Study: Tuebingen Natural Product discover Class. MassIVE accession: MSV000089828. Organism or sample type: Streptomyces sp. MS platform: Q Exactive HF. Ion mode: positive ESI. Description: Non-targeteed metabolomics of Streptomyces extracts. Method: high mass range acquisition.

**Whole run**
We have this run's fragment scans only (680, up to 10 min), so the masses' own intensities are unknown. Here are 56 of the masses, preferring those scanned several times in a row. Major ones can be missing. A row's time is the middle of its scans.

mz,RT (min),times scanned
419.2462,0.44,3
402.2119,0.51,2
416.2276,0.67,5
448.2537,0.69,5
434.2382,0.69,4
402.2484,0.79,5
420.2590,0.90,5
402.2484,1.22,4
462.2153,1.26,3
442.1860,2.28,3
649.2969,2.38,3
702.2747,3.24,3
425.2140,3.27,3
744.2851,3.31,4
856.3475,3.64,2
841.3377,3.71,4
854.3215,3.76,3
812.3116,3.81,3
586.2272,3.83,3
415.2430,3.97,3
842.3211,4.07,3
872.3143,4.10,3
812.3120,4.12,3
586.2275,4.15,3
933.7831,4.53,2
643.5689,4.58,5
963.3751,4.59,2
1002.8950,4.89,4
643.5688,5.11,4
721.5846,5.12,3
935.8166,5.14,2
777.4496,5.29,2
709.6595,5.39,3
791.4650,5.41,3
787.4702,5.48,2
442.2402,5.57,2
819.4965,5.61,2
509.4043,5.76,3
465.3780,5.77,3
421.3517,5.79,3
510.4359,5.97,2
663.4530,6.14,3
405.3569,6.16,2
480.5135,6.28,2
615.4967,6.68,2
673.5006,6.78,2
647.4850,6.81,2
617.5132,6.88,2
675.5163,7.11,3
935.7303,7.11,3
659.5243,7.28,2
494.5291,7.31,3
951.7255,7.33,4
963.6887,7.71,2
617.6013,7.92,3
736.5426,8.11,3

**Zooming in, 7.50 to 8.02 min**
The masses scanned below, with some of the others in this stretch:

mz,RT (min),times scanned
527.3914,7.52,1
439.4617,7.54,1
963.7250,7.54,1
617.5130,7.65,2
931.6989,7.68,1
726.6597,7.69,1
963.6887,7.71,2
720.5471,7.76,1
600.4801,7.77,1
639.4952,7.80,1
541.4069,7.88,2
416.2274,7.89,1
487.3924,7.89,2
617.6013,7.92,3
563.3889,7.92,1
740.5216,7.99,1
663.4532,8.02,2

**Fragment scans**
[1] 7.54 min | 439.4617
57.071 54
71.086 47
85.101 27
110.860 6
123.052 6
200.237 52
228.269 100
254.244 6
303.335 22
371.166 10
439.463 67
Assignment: C28H59N2O+; most likely C28H58N2O as [M+H]+. No structure assigned. Confidence 0.98.
Peak formulas, by exact mass:
  57.071 = C4H9+
  71.086 = C5H11+
  85.101 = C6H13+
  200.237 = C13H30N+
  228.269 = C15H34N+
  439.463 = precursor
Possible structures for C28H58N2O [M+H]+ (probability):
  CCCCCCCCCCCCCCCNC(=O)NCCCCCCCCCCCC (in silico) (0.11)
  something else (0.89)

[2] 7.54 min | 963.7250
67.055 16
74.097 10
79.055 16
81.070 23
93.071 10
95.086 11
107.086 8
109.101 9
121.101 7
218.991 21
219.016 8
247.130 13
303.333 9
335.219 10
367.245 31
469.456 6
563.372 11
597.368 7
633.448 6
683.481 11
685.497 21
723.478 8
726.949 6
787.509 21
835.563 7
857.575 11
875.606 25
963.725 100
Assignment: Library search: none. Formula: undetermined. Fragments with one fitting formula: 121.101 C9H13+, 109.101 C8H13+, 107.086 C8H11+, 95.086 C7H11+, 81.070 C6H9+, 79.055 C6H7+.

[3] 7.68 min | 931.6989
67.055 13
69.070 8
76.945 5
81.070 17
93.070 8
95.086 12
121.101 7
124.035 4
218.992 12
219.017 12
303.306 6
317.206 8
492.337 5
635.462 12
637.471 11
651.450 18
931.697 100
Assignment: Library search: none. Formula: undetermined. Fragments with one fitting formula: 95.086 C7H11+, 93.070 C7H9+, 81.070 C6H9+, 69.070 C5H9+, 67.055 C5H7+.

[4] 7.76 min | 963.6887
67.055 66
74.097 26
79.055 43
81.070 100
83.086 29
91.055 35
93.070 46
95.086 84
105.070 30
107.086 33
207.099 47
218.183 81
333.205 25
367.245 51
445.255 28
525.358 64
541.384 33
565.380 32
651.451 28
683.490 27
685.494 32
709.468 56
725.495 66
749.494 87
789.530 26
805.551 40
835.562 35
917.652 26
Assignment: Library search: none. Formula: undetermined. Fragments with one fitting formula: 107.086 C8H11+, 105.070 C8H9+, 95.086 C7H11+, 93.070 C7H9+, 91.055 C7H7+, 83.086 C6H11+, 81.070 C6H9+, 79.055 C6H7+, 74.097 C4H12N+.

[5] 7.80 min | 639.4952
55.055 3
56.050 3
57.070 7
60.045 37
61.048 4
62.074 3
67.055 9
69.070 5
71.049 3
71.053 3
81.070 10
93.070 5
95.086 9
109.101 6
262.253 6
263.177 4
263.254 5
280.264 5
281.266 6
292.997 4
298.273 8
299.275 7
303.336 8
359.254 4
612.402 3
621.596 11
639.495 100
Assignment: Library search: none. Formula: undetermined. Fragments with one fitting formula: 109.101 C8H13+, 95.086 C7H11+, 93.070 C7H9+, 81.070 C6H9+, 71.049 C4H7O+, 69.070 C5H9+, 67.055 C5H7+, 57.070 C4H9+, 56.050 C3H6N+, 55.055 C4H7+.

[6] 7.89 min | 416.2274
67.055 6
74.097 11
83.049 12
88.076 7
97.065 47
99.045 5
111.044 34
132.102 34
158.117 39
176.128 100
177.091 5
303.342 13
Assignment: Best ion formula, uncertain: C20H34NO8+. Confidence 0.84.
Peak formulas, by exact mass:
  67.055 = C5H7+
  74.097 = C4H12N+
  83.049 = C5H7O+
  88.076 = C4H10NO+
  97.065 = C6H9O+
  99.045 = C5H7O2+
  111.044 = C6H7O2+
  132.102 = C6H14NO2+
  158.117 = C8H16NO2+
  176.128 = C8H18NO3+
  177.091 = C11H13O2+

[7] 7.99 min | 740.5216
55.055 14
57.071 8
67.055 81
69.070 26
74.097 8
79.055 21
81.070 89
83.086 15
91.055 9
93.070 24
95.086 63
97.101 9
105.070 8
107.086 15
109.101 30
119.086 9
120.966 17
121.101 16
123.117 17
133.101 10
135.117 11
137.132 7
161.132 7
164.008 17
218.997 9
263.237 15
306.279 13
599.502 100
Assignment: Lipid: PE 36:4 (C41H74NO8P, [M+H]+). Sum composition; the individual chains are not resolved.
Peak formulas, by exact mass:
  55.055 = C4H7+
  57.071 = C4H9+
  67.055 = C5H7+
  69.070 = C5H9+
  74.097 = C4H12N+
  79.055 = C6H7+
  81.070 = C6H9+
  83.086 = C6H11+
  91.055 = C7H7+
  93.070 = C7H9+
  95.086 = C7H11+
  97.101 = C7H13+
  105.070 = C8H9+
  107.086 = C8H11+
  109.101 = C8H13+
  119.086 = C9H11+
  121.101 = C9H13+
  123.117 = C9H15+
  133.101 = C10H13+
  135.117 = C10H15+
  137.132 = C10H17+
  161.132 = C12H17+
  263.237 = C18H31O+
  306.279 = C20H36NO+

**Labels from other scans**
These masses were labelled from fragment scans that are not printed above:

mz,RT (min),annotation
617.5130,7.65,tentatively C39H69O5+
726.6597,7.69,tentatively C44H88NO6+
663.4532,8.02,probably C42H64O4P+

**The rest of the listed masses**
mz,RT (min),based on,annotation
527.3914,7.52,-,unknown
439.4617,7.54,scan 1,probably C28H58N2O [M+H]+
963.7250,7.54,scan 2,unknown
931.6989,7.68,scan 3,unknown
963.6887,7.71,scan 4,unknown
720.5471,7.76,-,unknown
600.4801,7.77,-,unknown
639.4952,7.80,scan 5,unknown
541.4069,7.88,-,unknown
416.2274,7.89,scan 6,tentatively C20H34NO8+
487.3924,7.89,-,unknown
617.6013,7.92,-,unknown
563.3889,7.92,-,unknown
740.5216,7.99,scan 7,"PE 36:4, C41H74NO8P [M+H]+"